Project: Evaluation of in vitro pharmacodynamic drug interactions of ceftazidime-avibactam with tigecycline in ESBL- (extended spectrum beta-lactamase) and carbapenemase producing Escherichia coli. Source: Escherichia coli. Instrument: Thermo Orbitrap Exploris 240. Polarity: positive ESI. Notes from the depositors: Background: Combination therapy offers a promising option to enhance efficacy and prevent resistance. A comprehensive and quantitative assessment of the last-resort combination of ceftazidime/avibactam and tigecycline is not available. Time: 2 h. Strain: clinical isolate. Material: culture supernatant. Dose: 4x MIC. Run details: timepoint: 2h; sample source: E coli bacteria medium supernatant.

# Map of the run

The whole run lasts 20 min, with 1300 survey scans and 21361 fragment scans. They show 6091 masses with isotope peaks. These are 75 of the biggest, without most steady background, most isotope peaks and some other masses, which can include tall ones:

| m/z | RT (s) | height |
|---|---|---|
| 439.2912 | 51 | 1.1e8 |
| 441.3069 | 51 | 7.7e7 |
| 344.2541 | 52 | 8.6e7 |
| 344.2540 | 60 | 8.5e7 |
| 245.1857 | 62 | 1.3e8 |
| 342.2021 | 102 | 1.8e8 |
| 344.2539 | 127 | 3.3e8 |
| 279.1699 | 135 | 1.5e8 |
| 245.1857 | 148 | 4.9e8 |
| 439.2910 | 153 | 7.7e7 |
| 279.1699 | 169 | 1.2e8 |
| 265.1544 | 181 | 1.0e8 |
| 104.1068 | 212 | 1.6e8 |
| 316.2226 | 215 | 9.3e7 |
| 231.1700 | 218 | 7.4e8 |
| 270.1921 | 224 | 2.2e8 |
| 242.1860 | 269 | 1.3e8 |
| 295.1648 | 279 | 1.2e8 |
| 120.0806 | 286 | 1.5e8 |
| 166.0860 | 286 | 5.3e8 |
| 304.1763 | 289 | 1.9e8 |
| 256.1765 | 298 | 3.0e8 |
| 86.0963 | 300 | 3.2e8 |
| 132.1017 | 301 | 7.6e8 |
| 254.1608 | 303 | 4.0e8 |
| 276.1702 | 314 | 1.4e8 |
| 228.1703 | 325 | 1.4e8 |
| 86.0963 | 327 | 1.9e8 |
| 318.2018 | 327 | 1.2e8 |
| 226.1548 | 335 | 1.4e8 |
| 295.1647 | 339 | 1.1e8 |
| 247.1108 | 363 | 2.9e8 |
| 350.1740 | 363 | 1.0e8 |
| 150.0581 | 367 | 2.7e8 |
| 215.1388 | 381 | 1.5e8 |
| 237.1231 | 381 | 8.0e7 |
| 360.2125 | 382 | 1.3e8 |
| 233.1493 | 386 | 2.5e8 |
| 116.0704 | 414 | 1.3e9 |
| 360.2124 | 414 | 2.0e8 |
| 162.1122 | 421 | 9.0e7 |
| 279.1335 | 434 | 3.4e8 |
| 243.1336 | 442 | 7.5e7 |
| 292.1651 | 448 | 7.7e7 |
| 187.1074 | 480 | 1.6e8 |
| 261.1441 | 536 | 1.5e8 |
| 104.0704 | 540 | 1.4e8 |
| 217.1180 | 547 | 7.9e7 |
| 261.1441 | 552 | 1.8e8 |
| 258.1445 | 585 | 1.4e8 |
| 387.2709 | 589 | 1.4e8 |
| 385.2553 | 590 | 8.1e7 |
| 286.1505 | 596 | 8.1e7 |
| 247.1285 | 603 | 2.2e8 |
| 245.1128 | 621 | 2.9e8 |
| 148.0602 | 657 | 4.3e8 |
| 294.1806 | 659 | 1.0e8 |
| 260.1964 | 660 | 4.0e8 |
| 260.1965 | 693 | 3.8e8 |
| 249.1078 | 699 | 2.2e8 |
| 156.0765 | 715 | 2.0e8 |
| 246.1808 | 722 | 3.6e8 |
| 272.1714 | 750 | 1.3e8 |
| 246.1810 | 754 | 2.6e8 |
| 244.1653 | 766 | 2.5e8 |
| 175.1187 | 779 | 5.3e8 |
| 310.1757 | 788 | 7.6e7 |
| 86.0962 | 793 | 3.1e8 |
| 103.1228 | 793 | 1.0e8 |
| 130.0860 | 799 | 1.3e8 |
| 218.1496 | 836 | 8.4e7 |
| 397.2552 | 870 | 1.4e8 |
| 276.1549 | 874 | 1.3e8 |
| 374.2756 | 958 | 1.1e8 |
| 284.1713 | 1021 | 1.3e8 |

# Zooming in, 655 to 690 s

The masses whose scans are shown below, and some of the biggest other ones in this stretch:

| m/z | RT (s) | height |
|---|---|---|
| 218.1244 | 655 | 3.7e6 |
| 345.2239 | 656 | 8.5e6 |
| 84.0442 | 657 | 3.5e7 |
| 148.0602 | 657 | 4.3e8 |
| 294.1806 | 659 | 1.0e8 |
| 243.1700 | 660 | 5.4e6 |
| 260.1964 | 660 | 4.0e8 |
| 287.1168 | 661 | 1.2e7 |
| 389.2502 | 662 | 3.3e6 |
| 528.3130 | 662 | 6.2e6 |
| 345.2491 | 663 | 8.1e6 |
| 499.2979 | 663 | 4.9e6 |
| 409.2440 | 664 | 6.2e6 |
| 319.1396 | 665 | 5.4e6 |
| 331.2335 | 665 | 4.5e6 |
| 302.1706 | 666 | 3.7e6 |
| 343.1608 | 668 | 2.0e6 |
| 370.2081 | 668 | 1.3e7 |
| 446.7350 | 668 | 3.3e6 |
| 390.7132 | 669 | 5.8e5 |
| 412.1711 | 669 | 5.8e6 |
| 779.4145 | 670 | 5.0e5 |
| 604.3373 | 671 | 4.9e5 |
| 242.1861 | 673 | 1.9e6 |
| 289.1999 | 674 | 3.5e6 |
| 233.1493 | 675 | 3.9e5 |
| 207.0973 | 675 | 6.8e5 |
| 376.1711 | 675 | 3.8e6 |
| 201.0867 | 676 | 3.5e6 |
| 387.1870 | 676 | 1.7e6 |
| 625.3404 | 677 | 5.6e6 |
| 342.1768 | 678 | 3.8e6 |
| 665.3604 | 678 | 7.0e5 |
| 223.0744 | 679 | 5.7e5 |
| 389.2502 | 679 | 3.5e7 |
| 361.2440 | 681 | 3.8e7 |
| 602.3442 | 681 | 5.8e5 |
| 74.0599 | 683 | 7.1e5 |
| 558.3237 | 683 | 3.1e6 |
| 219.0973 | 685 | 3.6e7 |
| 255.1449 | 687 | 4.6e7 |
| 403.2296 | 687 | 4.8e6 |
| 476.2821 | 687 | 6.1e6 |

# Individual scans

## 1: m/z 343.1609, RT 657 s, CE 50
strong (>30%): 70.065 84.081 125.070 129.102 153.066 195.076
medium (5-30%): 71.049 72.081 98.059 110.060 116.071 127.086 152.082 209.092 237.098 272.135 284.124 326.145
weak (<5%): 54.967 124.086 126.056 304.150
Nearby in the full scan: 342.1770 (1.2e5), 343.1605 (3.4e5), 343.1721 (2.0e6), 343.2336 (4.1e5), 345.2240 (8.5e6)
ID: Likely formula C14H22N4O6 ([M+H]+, ion C14H23N4O6+). A better scan would help confirm this. Confidence 0.83. The spectrum may be mixed.
Annotated peaks: 304.150 C12H22N3O6+ loss of C2HN; 284.124 C12H18N3O5+ loss of C2H5NO; 237.098 C10H13N4O3+; 209.092 C10H13N2O3+; 195.076 C9H11N2O3+; 153.066 C7H9N2O2+; 152.082 C7H10N3O+; 129.102 C6H13N2O+; 127.086 C6H11N2O+; 126.056 C6H8NO2+; 125.070 C6H9N2O+; 124.086 C6H10N3+; 116.071 C5H10NO2+; 110.060 C6H8NO+; 98.059 C5H8NO+; 84.081 C5H10N+; 72.081 C4H10N+; 71.049 C4H7O+; 70.065 C4H8N+
Possible structures for C14H22N4O6 [M+H]+ (probability): NCC(=O)N1CCCC1C(=O)NCC(=O)N1CC(O)CC1C(=O)O 0.08; NCC(=O)N1CCCC1C(=O)N1CC(O)CC1C(=O)NCC(=O)O (in silico) 0.06; other 0.86

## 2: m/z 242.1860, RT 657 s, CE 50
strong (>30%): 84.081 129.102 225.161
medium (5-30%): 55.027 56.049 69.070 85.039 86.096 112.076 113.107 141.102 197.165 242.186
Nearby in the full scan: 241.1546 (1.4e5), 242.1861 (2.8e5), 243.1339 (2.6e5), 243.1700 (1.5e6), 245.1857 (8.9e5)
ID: Likely formula C12H23N3O2 ([M+H]+, ion C12H24N3O2+). Confidence 0.77.
Annotated peaks: 242.186 C12H24N3O2+ precursor; 197.165 C11H21N2O+ loss of CH3NO; 141.102 C7H13N2O+; 129.102 C6H13N2O+; 113.107 C6H13N2+; 112.076 C6H10NO+; 86.096 C5H12N+; 85.039 C3H5N2O+; 84.081 C5H10N+; 69.070 C5H9+; 56.049 C3H6N+
Possible structures for C12H23N3O2 [M+H]+ (probability): 3-(4-aminobutyl)-6-(2-methylpropyl)piperazine-2,5-dione, CC(C)CC1NC(=O)C(CCCCN)NC1=O 0.24; 3-(4-aminobutyl)-6-[(2S)-butan-2-yl]piperazine-2,5-dione, CCC(C)C1NC(=O)C(CCCCN)NC1=O (in silico) 0.04; other 0.72

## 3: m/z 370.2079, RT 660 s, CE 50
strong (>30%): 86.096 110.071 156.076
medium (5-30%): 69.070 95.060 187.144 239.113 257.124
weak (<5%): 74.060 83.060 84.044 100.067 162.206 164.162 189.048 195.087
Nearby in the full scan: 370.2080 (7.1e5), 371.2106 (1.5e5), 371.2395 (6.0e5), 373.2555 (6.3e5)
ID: [M+H]+ of C16H27N5O5; a weak lead is CCC(C)C(N)C(=O)NC(C(=O)NC(Cc1cnc[nH]1)C(=O)O)C(C)O or something close to it. Confidence 0.52. Class: Polypeptides.
Annotated peaks: 257.124 C10H17N4O4+; 239.113 C10H15N4O3+; 187.144 C9H19N2O2+; 156.076 C6H10N3O2+; 110.071 C5H8N3+; 95.060 C5H7N2+; 86.096 C5H12N+; 83.060 C4H7N2+; 74.060 C3H8NO+; 69.070 C5H9+
Possible structures for C16H27N5O5 [M+H]+ (probability): CCC(C)C(N)C(=O)NC(C(=O)NC(Cc1cnc[nH]1)C(=O)O)C(C)O 0.39; CC(C)CC(N)C(=O)NC(C(=O)NC(Cc1cnc[nH]1)C(=O)O)C(C)O 0.03; other 0.58

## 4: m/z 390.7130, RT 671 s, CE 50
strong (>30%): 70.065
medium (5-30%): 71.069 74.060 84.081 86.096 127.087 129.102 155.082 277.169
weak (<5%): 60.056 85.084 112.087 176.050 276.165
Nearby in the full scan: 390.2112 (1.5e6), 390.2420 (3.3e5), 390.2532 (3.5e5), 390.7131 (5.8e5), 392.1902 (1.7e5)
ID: Small ions: 129.102 C6H13N2O+, 127.087 C6H11N2O+, 86.096 C5H12N+, 84.081 C5H10N+, 74.060 C3H8NO+, 70.065 C4H8N+. The spectrum may be mixed.

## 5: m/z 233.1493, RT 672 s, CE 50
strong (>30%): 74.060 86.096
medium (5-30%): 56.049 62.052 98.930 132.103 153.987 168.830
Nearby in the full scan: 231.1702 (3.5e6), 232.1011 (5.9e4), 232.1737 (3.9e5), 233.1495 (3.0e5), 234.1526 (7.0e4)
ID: Likely formula C10H20N2O4 ([M+H]+, ion C10H21N2O4+). Confidence 0.95. Class: Carboxylic acids and derivatives.
Annotated peaks: 86.096 C5H12N+; 74.060 C3H8NO+; 56.049 C3H6N+

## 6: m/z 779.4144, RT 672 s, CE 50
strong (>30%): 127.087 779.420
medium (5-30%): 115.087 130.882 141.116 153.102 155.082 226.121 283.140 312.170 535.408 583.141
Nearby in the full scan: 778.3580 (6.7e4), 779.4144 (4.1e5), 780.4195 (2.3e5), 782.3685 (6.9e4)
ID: Small ions: 155.082 C7H11N2O2+, 153.102 C8H13N2O+, 127.087 C6H11N2O+.

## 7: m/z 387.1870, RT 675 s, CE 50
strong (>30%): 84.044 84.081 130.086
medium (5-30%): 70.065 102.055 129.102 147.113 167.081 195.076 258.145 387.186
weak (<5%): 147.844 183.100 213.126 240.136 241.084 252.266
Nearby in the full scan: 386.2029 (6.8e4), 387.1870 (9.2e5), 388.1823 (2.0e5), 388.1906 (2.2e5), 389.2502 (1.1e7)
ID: Likely formula C16H28N4O8 ([M+H-H2O]+, ion C16H27N4O7+). Confidence 0.87.
Annotated peaks: 387.186 C16H27N4O7+ precursor; 195.076 C9H11N2O3+; 167.081 C8H11N2O2+; 147.113 C6H15N2O2+; 130.086 C6H12NO2+; 129.102 C6H13N2O+; 102.055 C4H8NO2+; 84.081 C5H10N+; 84.044 C4H6NO+; 70.065 C4H8N+
Possible structures (probability): NCCCCC(NC(=O)C1CCC(=O)N1)C(=O)NC(CCC(=O)O)C(=O)O as [M+H]+ (in silico) 0.07; PyroGlu-Glu-Lys, NCCCCC(NC(=O)C(CCC(=O)O)NC(=O)C1CCC(=O)N1)C(=O)O as [M+H]+ 0.04; Glu-Lys-Glu, NCCCCC(NC(=O)C(N)CCC(=O)O)C(=O)NC(CCC(=O)O)C(=O)O as [M+H-H2O]+ 0.03; other 0.86

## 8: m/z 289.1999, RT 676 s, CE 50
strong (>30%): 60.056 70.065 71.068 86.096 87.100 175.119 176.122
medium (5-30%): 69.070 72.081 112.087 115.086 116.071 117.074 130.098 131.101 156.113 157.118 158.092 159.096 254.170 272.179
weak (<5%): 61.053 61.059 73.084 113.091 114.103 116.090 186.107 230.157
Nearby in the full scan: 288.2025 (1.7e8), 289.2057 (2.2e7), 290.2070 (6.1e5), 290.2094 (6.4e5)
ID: Small ions: 158.092 C6H12N3O2+, 156.113 C7H14N3O+, 130.098 C5H12N3O+, 115.086 C5H11N2O+, 112.087 C5H10N3+, 86.096 C5H12N+, 72.081 C4H10N+, 70.065 C4H8N+, 69.070 C5H9+. The spectrum may be mixed.

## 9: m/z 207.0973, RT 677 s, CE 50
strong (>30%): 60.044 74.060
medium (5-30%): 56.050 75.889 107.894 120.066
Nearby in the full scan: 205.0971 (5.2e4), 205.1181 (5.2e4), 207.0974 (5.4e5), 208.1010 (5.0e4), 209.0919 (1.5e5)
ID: [M+H]+ of C7H14N2O5; a weak lead is Serinylthreonine, CC(O)C(NC(=O)C(N)CO)C(=O)O or something close to it. Confidence 0.67. Class: Carboxylic acids and derivatives.
Annotated peaks: 120.066 C4H10NO3+ loss of C3H5NO2; 74.060 C3H8NO+; 60.044 C2H6NO+; 56.050 C3H6N+

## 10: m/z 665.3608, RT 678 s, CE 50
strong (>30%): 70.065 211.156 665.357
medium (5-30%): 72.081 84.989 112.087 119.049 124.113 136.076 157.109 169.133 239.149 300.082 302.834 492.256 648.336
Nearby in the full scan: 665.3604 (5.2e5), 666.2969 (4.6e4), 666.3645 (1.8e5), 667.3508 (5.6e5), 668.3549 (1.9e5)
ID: Small ions: 169.133 C9H17N2O+, 157.109 C6H13N4O+, 136.076 C8H10NO+, 119.049 C8H7O+, 112.087 C5H10N3+, 72.081 C4H10N+, 70.065 C4H8N+. Candidate ion formulas, none certain: C30H49N8O9+, score 0.24.

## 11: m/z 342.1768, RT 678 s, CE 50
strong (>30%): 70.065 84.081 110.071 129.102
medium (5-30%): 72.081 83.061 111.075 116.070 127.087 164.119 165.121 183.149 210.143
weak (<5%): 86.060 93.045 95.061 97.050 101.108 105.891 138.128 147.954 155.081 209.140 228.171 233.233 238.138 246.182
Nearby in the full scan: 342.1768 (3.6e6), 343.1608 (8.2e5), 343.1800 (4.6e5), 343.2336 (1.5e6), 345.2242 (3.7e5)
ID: Likely formula C14H23N5O5 ([M+H]+, ion C14H24N5O5+). A better scan would help confirm this. Confidence 0.93.
Annotated peaks: 209.140 C10H17N4O+; 183.149 C10H19N2O+; 164.119 C9H14N3+; 155.081 C7H11N2O2+; 129.102 C6H13N2O+; 127.087 C6H11N2O+; 116.070 C5H10NO2+; 110.071 C5H8N3+; 86.060 C4H8NO+; 84.081 C5H10N+; 83.061 C4H7N2+; 72.081 C4H10N+; 70.065 C4H8N+
Possible structures for C14H23N5O5 [M+H]+ (probability): CC(C)C(NC(=O)C(N)Cc1cnc[nH]1)C(=O)NC(CO)C(=O)O 0.43; other 0.57

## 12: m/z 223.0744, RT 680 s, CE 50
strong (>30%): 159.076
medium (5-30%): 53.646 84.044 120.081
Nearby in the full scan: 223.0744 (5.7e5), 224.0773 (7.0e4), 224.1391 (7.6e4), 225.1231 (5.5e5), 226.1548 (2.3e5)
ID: Likely formula C7H14N2O4S ([M+H]+, ion C7H15N2O4S+). Confidence 0.72.
Annotated peaks: 159.076 C6H11N2O3+ loss of CH4OS; 84.044 C4H6NO+

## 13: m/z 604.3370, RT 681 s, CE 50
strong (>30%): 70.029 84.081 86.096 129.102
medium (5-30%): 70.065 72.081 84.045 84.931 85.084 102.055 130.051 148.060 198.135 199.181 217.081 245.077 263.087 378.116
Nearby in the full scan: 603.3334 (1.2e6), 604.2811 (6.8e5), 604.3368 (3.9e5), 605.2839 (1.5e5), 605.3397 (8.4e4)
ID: Likely formula C26H46N6O10 ([M+H]+, ion C26H47N6O10+). The selected precursor is its M+1 isotope peak. Confidence 0.92. The spectrum may be mixed.

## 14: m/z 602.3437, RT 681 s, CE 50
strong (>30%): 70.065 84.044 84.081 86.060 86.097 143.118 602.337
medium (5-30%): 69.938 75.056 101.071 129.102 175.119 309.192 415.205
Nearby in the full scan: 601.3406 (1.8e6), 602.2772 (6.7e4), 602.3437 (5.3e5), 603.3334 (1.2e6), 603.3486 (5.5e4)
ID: Likely formula C24H44N10O8 ([M+H]+, ion C24H45N10O8+). The selected precursor is its M+1 isotope peak. Confidence 0.90.

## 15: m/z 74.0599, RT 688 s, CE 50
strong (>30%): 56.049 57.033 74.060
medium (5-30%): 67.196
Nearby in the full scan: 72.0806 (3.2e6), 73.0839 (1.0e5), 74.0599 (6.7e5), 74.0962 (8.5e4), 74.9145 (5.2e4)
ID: Likely formula C3H7NO ([M+H]+, ion C3H8NO+). Confidence 0.89.
Annotated peaks: 74.060 C3H8NO+ precursor; 57.033 C3H5O+ loss of NH3; 56.049 C3H6N+ loss of H2O
Possible structures for C3H7NO [M+H]+ (probability): Aminoacetone, CC(=O)CN 0.39; Propanamide, CCC(N)=O 0.09; 2-aminoprop-2-en-1-ol, C=C(N)CO 0.03; other 0.49

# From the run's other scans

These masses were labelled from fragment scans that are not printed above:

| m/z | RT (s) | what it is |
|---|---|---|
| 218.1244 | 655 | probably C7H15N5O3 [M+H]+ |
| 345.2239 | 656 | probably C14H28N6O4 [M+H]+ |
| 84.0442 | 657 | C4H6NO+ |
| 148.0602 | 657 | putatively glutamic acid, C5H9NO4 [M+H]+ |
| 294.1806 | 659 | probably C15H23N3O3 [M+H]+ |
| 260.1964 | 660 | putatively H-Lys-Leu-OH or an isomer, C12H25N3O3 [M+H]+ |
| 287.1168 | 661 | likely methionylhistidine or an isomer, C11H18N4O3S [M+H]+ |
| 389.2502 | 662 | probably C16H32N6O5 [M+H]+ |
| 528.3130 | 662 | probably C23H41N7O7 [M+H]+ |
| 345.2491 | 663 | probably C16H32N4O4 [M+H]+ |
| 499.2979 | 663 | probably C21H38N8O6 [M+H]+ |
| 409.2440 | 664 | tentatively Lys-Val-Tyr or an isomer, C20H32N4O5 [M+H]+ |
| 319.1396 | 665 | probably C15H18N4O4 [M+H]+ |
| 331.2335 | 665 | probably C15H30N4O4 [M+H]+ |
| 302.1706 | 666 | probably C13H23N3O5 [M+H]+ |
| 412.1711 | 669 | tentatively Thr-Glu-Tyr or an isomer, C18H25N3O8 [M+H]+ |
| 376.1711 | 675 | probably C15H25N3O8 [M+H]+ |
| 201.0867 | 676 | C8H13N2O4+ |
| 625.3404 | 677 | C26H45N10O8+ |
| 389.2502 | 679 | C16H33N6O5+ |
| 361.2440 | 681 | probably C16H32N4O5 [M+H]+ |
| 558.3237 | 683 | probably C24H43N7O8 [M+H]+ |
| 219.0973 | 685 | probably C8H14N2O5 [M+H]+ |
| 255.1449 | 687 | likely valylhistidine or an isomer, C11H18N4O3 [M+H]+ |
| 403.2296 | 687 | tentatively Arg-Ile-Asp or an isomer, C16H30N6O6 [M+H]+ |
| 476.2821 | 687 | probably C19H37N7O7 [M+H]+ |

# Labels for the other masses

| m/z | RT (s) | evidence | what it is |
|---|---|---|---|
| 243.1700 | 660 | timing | probably [M+H-NH3]+ of the molecule that gives 260.1964 (putatively H-Lys-Leu-OH or an isomer) |
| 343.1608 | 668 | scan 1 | probably C14H22N4O6 [M+H]+ (the spectrum may be mixed) |
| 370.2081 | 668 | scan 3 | tentatively CCC(C)C(N)C(=O)NC(C(=O)NC(Cc1cnc[nH]1)C(=O)O)C(C)O or an isomer, C16H27N5O5 [M+H]+ |
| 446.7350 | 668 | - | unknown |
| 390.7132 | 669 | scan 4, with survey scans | probably an isotope peak of 390.2113 |
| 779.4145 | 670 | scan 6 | unknown |
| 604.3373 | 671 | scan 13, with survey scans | probably an isotope peak of 603.3337 |
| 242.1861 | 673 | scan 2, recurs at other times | probably C12H23N3O2 [M+H]+ (perhaps background, or a peak's tail) |
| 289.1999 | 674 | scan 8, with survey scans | probably an isotope peak of 288.2025 |
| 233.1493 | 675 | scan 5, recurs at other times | probably C10H20N2O4 [M+H]+ (perhaps background, or a peak's tail) |
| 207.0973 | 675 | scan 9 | tentatively Serinylthreonine or an isomer, C7H14N2O5 [M+H]+ |
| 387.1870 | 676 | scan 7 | probably C16H28N4O8 [M+H-H2O]+ |
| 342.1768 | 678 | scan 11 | probably C14H23N5O5 [M+H]+ |
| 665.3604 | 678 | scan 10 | unknown |
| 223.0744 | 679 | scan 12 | probably C7H14N2O4S [M+H]+ |
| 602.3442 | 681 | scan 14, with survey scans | probably an isotope peak of 601.3406 |
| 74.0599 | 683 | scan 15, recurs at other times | probably C3H7NO [M+H]+ (perhaps background, or a peak's tail) |

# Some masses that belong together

- At 660 s, 2 masses probably come from one molecule, putatively H-Lys-Leu-OH or an isomer (C12H25N3O3): 260.1964 [M+H]+ and 243.1700 [M+H-NH3]+.